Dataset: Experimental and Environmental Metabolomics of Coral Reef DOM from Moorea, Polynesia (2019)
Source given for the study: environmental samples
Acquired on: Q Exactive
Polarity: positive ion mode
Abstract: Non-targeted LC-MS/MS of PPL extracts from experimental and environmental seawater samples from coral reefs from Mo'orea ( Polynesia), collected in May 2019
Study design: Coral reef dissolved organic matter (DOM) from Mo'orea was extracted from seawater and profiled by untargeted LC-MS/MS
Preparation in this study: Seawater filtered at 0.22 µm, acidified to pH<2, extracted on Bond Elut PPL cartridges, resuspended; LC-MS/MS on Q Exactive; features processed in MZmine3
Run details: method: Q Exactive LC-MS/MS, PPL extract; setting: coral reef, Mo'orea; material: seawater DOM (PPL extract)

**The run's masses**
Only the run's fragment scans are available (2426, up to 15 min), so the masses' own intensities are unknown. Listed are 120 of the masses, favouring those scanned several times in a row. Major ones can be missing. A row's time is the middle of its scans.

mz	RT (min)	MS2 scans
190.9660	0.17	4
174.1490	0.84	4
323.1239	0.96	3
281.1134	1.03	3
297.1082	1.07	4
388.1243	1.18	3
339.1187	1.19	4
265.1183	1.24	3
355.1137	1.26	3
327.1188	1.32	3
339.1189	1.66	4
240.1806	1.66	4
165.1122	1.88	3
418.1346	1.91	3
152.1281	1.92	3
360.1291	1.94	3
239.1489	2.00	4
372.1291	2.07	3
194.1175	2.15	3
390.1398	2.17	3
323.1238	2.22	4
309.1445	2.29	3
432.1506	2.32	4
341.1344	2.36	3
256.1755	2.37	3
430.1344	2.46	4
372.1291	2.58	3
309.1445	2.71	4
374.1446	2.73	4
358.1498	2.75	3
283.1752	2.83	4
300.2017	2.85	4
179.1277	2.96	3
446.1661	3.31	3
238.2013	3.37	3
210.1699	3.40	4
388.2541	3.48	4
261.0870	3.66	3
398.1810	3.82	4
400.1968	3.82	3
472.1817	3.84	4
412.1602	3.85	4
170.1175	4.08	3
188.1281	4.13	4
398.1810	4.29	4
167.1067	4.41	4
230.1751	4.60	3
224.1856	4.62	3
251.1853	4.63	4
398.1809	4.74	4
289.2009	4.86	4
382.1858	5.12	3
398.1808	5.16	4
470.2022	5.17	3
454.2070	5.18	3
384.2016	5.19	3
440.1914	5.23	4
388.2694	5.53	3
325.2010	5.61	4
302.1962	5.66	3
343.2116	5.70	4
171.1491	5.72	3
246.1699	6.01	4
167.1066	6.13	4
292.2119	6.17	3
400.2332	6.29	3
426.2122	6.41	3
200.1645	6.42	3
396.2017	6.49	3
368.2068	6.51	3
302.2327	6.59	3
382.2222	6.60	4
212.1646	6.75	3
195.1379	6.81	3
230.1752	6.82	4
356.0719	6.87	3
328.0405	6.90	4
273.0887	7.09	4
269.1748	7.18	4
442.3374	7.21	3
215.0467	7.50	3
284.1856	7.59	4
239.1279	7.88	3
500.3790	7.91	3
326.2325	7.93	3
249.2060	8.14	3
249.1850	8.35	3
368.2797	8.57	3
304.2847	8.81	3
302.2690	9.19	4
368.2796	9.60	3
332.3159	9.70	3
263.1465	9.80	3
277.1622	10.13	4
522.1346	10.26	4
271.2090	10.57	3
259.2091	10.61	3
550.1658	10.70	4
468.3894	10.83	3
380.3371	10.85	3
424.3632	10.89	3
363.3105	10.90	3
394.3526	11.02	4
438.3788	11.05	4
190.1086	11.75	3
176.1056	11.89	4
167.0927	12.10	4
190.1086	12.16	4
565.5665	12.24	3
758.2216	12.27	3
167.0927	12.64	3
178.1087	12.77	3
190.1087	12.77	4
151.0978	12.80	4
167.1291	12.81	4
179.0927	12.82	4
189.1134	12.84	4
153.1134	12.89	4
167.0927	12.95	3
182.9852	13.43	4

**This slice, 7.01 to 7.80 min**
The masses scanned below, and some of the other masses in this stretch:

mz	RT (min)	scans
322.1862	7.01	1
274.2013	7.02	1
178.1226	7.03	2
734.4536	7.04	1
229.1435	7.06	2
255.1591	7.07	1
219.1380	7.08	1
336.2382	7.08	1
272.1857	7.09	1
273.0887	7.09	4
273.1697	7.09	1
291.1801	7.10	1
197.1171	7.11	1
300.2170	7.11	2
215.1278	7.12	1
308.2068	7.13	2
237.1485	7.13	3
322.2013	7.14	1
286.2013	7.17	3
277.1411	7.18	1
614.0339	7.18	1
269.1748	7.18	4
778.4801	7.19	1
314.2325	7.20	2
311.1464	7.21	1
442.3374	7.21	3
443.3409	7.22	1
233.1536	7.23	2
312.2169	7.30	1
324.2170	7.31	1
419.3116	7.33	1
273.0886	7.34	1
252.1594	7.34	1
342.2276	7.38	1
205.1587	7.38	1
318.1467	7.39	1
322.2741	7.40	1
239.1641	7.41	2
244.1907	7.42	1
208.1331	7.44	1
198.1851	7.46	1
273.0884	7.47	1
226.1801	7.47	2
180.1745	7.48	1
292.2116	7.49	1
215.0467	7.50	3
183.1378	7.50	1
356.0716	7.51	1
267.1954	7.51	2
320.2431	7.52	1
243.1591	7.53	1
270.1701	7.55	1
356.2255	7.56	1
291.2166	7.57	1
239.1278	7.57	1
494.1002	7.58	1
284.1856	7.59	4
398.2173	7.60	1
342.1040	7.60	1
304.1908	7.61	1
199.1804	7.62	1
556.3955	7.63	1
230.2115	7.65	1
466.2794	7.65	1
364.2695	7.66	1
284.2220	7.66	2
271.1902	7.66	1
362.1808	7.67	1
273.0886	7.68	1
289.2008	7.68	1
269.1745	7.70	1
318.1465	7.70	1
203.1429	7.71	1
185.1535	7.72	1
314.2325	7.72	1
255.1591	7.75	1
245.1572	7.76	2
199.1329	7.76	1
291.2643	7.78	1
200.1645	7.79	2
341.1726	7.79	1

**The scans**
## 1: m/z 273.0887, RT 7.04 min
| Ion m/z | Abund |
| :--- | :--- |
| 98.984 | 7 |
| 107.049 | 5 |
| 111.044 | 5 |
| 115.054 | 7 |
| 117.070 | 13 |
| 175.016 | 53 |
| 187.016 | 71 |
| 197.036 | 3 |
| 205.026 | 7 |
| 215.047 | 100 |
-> Assigned ions: 215.047 C9H12O4P+, 187.016 C7H8O4P+, 175.016 C6H8O4P+. Tentative composition C12H18O5P+. (p = 0.78)

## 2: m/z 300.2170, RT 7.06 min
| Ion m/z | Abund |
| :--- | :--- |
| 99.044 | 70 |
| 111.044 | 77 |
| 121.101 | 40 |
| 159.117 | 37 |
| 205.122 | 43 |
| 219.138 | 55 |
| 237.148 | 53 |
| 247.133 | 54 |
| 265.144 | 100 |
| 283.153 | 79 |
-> Tentative composition C16H30NO4+. A better scan would help confirm this. (p = 0.70)

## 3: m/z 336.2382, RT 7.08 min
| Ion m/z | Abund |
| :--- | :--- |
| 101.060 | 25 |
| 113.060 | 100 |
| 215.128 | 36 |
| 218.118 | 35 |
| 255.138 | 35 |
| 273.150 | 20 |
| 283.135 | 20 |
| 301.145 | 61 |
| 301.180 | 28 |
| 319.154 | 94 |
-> Tentative composition C16H34NO6+. A better scan would help confirm this.

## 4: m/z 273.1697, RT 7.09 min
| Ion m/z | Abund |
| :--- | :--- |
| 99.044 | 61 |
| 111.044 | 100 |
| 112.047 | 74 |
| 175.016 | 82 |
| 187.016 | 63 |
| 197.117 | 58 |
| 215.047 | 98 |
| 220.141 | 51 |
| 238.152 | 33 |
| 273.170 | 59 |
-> Tentative composition C14H25O5+. Another ion of the same compound would help confirm this. Some main peaks are unassigned, so the spectrum may be mixed.

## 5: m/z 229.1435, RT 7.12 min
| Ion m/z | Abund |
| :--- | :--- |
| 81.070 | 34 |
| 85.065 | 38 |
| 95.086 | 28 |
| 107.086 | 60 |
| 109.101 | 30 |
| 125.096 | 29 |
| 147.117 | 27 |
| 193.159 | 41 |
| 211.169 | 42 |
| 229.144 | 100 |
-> Assigned ions: 125.096 C8H13O+, 109.101 C8H13+, 107.086 C8H11+, 95.086 C7H11+, 85.065 C5H9O+, 81.070 C6H9+. Ion C12H21O4+, likely [M+H]+ of C12H20O4; structure open. (p = 0.83)

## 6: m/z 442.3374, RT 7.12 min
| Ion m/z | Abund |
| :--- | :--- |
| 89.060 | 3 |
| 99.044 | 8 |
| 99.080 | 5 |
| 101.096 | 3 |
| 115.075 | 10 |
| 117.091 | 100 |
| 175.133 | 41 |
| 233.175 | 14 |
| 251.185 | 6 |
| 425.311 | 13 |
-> Peaks explained: 175.133 C9H19O3+, 117.091 C6H13O2+. Likely PPG (7), CC(O)COC(C)COC(C)COC(C)COC(C)COC(C)COC(C)CO (C21H44O8, [M+NH4]+). (p = 0.75). Class: Organooxygen compounds.
Structure candidates for C21H44O8 [M+NH4]+, most likely first: PPG (7), CC(O)COC(C)COC(C)COC(C)COC(C)COC(C)COC(C)CO, p=0.75 | CC(O)COCC(C)OCC(C)OCC(C)OCC(C)OCC(C)OCC(C)O, p=0.04 | other, p=0.21

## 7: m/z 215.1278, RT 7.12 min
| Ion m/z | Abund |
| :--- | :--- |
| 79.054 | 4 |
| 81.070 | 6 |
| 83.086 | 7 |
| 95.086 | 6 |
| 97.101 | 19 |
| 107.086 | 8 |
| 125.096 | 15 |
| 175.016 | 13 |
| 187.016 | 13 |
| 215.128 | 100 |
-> Fragment formulas: 125.096 C8H13O+, 107.086 C8H11+, 97.101 C7H13+. Ion C11H19O4+, likely [M+H]+ of C11H18O4; structure open. (p = 0.80)

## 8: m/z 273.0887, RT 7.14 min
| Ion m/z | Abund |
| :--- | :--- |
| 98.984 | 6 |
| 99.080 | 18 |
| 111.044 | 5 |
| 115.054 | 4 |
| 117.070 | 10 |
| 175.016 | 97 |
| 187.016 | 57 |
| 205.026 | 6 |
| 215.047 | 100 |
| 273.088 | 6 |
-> Assigned ions: 215.047 C9H12O4P+, 187.016 C7H8O4P+, 175.016 C6H8O4P+, 99.080 C6H11O+. Tentative composition C12H18O5P+. (p = 0.78)

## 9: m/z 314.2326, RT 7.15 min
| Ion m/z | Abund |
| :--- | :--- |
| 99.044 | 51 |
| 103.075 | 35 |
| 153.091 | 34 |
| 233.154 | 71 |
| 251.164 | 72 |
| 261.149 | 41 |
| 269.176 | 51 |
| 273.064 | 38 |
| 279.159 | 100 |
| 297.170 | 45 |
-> Tentative composition C17H32NO4+. A better scan would help confirm this. (p = 0.80)

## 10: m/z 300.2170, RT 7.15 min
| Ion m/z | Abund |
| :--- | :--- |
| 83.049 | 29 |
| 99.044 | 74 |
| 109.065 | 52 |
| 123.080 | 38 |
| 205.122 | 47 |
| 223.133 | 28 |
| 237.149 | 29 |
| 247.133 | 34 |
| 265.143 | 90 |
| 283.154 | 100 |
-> Tentative composition C16H30NO4+. A better scan would help confirm this. (p = 0.70)

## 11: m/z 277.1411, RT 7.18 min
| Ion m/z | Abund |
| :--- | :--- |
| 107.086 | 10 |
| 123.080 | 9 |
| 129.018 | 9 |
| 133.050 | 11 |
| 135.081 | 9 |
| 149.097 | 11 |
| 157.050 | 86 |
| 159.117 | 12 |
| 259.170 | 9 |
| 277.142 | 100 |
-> Peaks explained: 159.117 C12H15+, 157.050 C7H9O4+, 149.097 C10H13O+, 135.081 C9H11O+, 133.050 C5H9O4+, 107.086 C8H11+. Ion C14H22NaO4+, likely [M+Na]+ of C14H22O4; structure open. (p = 0.75)

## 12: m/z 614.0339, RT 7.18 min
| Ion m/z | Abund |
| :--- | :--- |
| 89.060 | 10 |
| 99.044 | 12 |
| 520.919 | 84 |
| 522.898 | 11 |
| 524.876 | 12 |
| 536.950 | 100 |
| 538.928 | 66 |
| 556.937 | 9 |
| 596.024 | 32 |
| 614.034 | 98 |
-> Reads as inorganic or metal-containing ion. (p = 0.80)

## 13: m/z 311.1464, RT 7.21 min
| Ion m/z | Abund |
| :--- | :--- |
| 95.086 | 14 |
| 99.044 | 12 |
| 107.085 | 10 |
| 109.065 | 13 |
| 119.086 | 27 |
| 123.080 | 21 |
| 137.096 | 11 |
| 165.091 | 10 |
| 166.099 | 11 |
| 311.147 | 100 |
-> Tentative composition C14H24NaO6+. (p = 0.67)

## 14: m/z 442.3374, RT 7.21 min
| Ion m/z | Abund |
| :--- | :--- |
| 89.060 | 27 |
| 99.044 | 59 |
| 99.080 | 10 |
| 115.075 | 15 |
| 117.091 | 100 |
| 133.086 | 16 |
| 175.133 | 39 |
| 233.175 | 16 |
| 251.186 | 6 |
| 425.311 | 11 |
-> Assigned ions: 233.175 C12H25O4+, 175.133 C9H19O3+, 133.086 C6H13O3+, 117.091 C6H13O2+, 99.044 C5H7O2+, 89.060 C4H9O2+. [M+NH4]+ of C21H44O8; a weak lead is PPG (7), CC(O)COC(C)COC(C)COC(C)COC(C)COC(C)COC(C)CO or something close to it. (p = 0.56)

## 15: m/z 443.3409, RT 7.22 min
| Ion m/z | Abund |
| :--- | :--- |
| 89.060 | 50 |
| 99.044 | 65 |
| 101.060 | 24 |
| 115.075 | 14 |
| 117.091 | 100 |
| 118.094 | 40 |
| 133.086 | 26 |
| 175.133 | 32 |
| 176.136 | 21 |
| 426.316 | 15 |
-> [M+NH4]+ of C21H44O8; a weak lead is PPG (7), CC(O)COC(C)COC(C)COC(C)COC(C)COC(C)COC(C)CO or something close to it. What was isolated is the M+1 isotope of that ion. (p = 0.51)

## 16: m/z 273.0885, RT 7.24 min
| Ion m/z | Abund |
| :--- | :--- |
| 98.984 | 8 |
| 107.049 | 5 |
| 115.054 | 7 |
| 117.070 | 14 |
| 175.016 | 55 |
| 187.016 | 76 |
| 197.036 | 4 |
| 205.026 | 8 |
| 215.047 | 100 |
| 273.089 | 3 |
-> Assigned product ions: 215.047 C9H12O4P+, 187.016 C7H8O4P+, 175.016 C6H8O4P+. Tentative composition C12H18O5P+. (p = 0.78)

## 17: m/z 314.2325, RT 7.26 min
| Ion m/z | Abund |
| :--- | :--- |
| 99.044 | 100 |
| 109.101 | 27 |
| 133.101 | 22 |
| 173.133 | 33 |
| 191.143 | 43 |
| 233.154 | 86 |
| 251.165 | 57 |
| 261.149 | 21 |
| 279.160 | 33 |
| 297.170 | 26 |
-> Assigned product ions: 251.165 C15H23O3+, 233.154 C15H21O2+, 109.101 C8H13+, 99.044 C5H7O2+. Ion C17H32NO4+, likely [M+NH4]+ of C17H28O4; structure open. (p = 0.80)

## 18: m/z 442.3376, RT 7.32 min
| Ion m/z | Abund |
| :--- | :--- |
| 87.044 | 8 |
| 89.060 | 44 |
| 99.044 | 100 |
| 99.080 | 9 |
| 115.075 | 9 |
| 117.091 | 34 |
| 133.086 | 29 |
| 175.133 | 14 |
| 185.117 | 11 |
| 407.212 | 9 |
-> Fragments: 185.117 C10H17O3+, 175.133 C9H19O3+, 133.086 C6H13O3+, 117.091 C6H13O2+, 99.044 C5H7O2+, 89.060 C4H9O2+. [M+NH4]+ of C21H44O8; a weak lead is PPG (7), CC(O)COC(C)COC(C)COC(C)COC(C)COC(C)COC(C)CO or something close to it. (p = 0.54)

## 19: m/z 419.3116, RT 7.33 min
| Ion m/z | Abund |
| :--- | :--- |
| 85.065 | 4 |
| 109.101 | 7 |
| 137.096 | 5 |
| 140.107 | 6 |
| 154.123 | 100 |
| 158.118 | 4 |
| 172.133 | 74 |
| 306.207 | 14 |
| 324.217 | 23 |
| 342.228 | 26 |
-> Peaks explained: 342.228 C18H32NO5+, 172.133 C9H18NO2+, 154.123 C9H16NO+. Tentative composition C21H43N2O6+. (p = 0.75)

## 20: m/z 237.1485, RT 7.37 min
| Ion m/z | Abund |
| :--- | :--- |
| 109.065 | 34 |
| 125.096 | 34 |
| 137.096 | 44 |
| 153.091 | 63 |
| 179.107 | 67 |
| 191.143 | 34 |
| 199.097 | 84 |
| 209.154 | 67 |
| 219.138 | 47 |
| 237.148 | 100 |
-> Assigned ions: 209.154 C13H21O2+, 179.107 C11H15O2+. Composition C14H21O3+; not identified further. (p = 1.00)

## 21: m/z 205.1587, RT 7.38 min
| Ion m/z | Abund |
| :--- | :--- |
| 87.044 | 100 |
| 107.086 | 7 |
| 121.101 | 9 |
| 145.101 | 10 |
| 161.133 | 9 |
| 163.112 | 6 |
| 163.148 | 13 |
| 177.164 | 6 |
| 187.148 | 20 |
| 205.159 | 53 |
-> Assigned ions: 187.148 C14H19+, 163.148 C12H19+, 161.133 C12H17+, 145.101 C11H13+, 121.101 C9H13+, 107.086 C8H11+. Composition C14H21O+; not identified further. Some main peaks are unassigned, so the spectrum may be mixed.

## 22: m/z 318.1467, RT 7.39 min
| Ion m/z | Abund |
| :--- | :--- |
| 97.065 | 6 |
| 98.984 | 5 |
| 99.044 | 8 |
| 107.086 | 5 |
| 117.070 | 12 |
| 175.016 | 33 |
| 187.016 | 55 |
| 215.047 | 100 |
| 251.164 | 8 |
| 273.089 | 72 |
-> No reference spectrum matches. Tentative formulas, best first: C14H25NO5P+, score 0.32. Precursor loses C2H7N to 273.089. Fragments with one fitting formula: 117.070 C9H9+, 99.044 C5H7O2+, 97.065 C6H9O+.

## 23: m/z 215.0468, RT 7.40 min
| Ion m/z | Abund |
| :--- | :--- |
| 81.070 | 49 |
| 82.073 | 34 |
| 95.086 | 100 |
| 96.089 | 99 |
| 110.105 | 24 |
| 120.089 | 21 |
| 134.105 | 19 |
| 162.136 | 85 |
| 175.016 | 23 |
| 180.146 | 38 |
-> Composition C9H12O4P+; not identified further. A better scan would help confirm this. Some main peaks are unassigned, so the spectrum may be mixed.

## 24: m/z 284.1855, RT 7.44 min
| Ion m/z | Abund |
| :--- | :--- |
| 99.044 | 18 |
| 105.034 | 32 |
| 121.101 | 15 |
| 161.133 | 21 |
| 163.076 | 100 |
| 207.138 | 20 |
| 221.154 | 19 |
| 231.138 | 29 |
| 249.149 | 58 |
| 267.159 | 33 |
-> Assigned product ions: 267.159 C15H23O4+, 249.149 C15H21O3+, 231.138 C15H19O2+, 105.034 C7H5O+. Ion C15H26NO4+, likely [M+NH4]+ of C15H22O4; structure open. (p = 0.94)

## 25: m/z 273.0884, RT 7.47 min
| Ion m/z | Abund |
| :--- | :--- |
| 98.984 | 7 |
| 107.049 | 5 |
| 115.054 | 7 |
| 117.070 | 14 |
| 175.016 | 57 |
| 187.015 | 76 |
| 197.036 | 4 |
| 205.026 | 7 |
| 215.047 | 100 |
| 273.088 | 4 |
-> Tentative composition C12H18O5P+. (p = 0.78)

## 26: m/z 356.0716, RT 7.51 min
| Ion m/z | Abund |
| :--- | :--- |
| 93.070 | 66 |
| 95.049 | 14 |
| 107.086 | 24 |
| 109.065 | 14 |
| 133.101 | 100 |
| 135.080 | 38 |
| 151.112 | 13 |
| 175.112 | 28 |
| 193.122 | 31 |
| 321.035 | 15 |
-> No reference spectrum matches. Tentative formulas, best first: C16H19ClNO4S+, score 0.36. Precursor loses H2O + NH3 to 321.035. Fragments with one fitting formula: 135.080 C9H11O+, 133.101 C10H13+, 107.086 C8H11+, 95.049 C6H7O+, 93.070 C7H9+.

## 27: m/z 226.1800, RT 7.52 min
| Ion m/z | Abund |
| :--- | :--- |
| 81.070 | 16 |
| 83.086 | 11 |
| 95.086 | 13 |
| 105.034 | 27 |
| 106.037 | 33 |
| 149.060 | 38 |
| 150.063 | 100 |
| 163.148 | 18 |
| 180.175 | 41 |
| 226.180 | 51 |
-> Composition C13H24NO2+; not identified further. A better scan would help confirm this.

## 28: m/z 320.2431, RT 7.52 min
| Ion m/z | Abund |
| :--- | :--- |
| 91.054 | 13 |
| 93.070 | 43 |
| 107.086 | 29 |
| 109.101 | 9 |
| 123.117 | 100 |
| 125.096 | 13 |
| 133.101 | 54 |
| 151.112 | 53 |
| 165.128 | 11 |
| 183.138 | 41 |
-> Assigned product ions: 151.112 C10H15O+, 133.101 C10H13+, 123.117 C9H15+. Ion C16H34NO5+, likely [M+NH4]+ of C16H30O5; structure open. (p = 0.89)

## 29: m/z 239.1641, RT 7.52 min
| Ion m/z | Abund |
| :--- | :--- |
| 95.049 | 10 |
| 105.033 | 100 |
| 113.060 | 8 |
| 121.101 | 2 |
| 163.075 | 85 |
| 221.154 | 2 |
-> Assigned ions: 113.060 C6H9O2+, 105.033 C7H5O+, 95.049 C6H7O+. Ion C14H23O3+, likely [M+H]+ of C14H22O3; structure open. (p = 0.84)

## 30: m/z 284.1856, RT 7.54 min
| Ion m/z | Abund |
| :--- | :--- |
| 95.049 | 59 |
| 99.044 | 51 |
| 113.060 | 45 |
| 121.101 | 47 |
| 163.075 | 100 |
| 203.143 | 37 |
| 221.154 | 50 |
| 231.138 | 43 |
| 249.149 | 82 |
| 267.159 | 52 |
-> Assigned ions: 249.149 C15H21O3+, 95.049 C6H7O+. Ion C15H26NO4+, likely [M+NH4]+ of C15H22O4; structure open. (p = 0.93)

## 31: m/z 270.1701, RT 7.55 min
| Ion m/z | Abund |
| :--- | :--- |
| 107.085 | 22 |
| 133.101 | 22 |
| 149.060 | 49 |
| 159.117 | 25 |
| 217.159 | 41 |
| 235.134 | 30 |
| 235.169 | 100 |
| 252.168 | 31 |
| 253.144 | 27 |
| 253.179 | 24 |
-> Assigned ions: 253.144 C14H21O4+, 235.134 C14H19O3+, 159.117 C12H15+. Ion C14H24NO4+, likely [M+NH4]+ of C14H20O4; structure open. (p = 0.76)

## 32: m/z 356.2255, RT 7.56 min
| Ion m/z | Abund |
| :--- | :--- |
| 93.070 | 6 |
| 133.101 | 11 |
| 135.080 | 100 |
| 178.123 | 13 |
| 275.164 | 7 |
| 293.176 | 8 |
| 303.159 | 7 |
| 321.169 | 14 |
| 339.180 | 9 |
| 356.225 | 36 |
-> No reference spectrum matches. Tentative formulas, best first: C19H34NO3S+, score 0.42. Fragments with one fitting formula: 135.080 C9H11O+, 133.101 C10H13+, 93.070 C7H9+.

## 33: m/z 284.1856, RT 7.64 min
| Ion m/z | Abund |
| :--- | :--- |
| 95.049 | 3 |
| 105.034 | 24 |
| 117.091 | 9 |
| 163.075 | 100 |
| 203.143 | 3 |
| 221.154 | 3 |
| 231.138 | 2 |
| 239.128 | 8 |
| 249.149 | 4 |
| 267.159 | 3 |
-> Peaks explained: 117.091 C6H13O2+, 105.034 C7H5O+. Ion C15H26NO4+, likely [M+NH4]+ of C15H22O4; structure open. Some main peaks are unassigned, so the spectrum may be mixed.

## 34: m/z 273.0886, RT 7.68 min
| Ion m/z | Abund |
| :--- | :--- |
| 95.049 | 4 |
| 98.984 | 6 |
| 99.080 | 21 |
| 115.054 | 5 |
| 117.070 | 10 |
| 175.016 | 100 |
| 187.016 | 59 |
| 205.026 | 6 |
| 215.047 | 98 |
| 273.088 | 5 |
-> Fragment formulas: 215.047 C9H12O4P+, 175.016 C6H8O4P+. Tentative composition C12H18O5P+. (p = 0.78)

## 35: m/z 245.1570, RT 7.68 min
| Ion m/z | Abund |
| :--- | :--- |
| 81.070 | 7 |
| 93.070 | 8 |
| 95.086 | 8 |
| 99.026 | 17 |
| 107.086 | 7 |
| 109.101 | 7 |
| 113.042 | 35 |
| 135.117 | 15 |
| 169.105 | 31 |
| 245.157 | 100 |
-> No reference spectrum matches. Tentative formulas, best first: C13H25O2S+, score 0.88. Assuming C13H25O2S+: peaks explained: 169.105 C10H17S+, 135.117 C10H15+, 113.042 C6H9S+, 99.026 C5H7S+.

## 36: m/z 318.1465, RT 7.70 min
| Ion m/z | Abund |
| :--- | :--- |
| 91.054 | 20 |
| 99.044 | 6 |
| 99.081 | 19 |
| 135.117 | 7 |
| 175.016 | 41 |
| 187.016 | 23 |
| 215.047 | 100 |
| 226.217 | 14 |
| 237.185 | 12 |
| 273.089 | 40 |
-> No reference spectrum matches. Tentative formulas, best first: C14H25NO5P+, score 0.35. Precursor loses C2H7N to 273.089. Fragments with one fitting formula: 135.117 C10H15+, 99.081 C6H11O+, 99.044 C5H7O2+, 91.054 C7H7+. Possible markers: 91.054 (benzyl or tropylium).

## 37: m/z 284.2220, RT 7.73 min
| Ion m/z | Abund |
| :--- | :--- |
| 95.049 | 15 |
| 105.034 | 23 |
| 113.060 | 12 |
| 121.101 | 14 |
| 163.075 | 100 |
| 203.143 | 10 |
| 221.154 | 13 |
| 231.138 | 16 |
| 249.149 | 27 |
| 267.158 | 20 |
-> Assigned product ions: 221.154 C14H21O2+, 121.101 C9H13+, 105.034 C7H5O+, 95.049 C6H7O+. Ion C16H30NO3+, likely [M+NH4]+ of C16H26O3; structure open. Some main peaks are unassigned, so the spectrum may be mixed.

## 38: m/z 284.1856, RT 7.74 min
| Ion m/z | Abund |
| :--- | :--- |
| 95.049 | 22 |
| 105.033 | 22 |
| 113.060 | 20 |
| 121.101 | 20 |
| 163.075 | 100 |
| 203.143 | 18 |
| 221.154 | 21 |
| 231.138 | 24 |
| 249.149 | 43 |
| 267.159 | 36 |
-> Assigned product ions: 267.159 C15H23O4+, 249.149 C15H21O3+. Ion C15H26NO4+, likely [M+NH4]+ of C15H22O4; structure open. (p = 0.97)

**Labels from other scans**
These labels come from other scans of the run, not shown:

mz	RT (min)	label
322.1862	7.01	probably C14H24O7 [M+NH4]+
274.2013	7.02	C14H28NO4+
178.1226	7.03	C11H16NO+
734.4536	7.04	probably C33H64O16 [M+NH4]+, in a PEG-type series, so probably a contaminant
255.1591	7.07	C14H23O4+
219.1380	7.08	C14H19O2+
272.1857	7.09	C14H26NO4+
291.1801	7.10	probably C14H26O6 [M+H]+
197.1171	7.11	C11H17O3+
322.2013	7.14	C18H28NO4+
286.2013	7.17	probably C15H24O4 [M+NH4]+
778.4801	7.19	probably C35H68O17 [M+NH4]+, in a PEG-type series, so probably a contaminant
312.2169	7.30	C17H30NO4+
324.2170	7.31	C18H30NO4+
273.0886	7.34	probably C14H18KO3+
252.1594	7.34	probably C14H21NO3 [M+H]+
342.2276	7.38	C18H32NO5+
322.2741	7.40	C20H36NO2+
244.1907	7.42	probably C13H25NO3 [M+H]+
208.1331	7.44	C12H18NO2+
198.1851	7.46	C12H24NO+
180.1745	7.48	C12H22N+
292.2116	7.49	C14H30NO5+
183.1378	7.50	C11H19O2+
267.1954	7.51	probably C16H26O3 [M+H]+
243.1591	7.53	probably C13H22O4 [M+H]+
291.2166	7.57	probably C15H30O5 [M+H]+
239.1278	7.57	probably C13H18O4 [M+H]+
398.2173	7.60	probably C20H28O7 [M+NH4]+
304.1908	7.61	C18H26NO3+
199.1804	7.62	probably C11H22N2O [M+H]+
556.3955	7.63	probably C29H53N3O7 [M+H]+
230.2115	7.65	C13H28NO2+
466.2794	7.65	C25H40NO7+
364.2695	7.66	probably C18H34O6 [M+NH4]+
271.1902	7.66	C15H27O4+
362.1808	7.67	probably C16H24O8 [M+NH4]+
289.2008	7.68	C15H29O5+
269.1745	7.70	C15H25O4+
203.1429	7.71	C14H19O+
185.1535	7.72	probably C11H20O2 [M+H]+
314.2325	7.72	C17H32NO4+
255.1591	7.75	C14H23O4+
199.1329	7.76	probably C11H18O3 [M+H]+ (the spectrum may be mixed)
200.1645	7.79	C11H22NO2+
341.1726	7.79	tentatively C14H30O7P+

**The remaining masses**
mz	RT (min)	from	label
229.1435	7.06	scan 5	probably C12H20O4 [M+H]+
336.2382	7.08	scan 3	tentatively C16H34NO6+
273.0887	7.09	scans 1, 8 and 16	tentatively C12H18O5P+
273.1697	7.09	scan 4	tentatively C14H25O5+ (the spectrum may be mixed)
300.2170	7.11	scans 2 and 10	tentatively C16H30NO4+
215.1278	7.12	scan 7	probably C11H18O4 [M+H]+
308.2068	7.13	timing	probably [M+NH4]+ of the molecule that gives 291.1801 (C14H26O6)
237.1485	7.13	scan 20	C14H21O3+
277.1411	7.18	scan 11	probably C14H22O4 [M+Na]+
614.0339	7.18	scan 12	probably an inorganic or metal-containing ion
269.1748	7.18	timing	probably [M+H]+ of the molecule that gives 286.2013 (C15H24O4)
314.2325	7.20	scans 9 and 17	probably C17H28O4 [M+NH4]+
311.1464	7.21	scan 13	tentatively C14H24NaO6+
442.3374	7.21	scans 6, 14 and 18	likely PPG (7), C21H44O8 [M+NH4]+, usually a lab contaminant
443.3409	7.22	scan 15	perhaps an isotope peak of C21H48NO8+
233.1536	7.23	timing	probably [M+H-2H2O]+ of the molecule that gives 286.2013 (C15H24O4)
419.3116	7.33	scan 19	tentatively C21H43N2O6+
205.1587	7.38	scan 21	probably C14H21O+ (the spectrum may be mixed)
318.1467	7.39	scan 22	no label
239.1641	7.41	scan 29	probably C14H22O3 [M+H]+
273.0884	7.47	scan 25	tentatively C12H18O5P+
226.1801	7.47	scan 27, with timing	probably [M+H-H2O]+ of the molecule that gives 244.1907 (C13H25NO3)
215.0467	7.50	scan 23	probably C9H12O4P+ (the spectrum may be mixed)
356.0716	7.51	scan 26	no label
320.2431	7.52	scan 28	probably C16H30O5 [M+NH4]+
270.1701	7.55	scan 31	probably C14H20O4 [M+NH4]+
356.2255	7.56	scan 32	no label
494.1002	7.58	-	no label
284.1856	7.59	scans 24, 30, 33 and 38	probably C15H22O4 [M+NH4]+
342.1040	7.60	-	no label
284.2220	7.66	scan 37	probably C16H26O3 [M+NH4]+ (the spectrum may be mixed)
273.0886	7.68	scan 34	tentatively C12H18O5P+
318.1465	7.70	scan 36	no label
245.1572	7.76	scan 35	no label
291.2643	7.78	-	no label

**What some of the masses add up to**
- At 7.10 min, 2 masses probably come from one molecule, C14H26O6: 291.1801 [M+H]+ and 308.2068 [M+NH4]+.
- At 7.17 min, 3 masses probably come from one molecule, C15H24O4: 286.2013 [M+NH4]+, 269.1748 [M+H]+ and 233.1536 [M+H-2H2O]+.
- At 7.42 min, 2 masses probably come from one molecule, C13H25NO3: 244.1907 [M+H]+ and 226.1801 [M+H-H2O]+.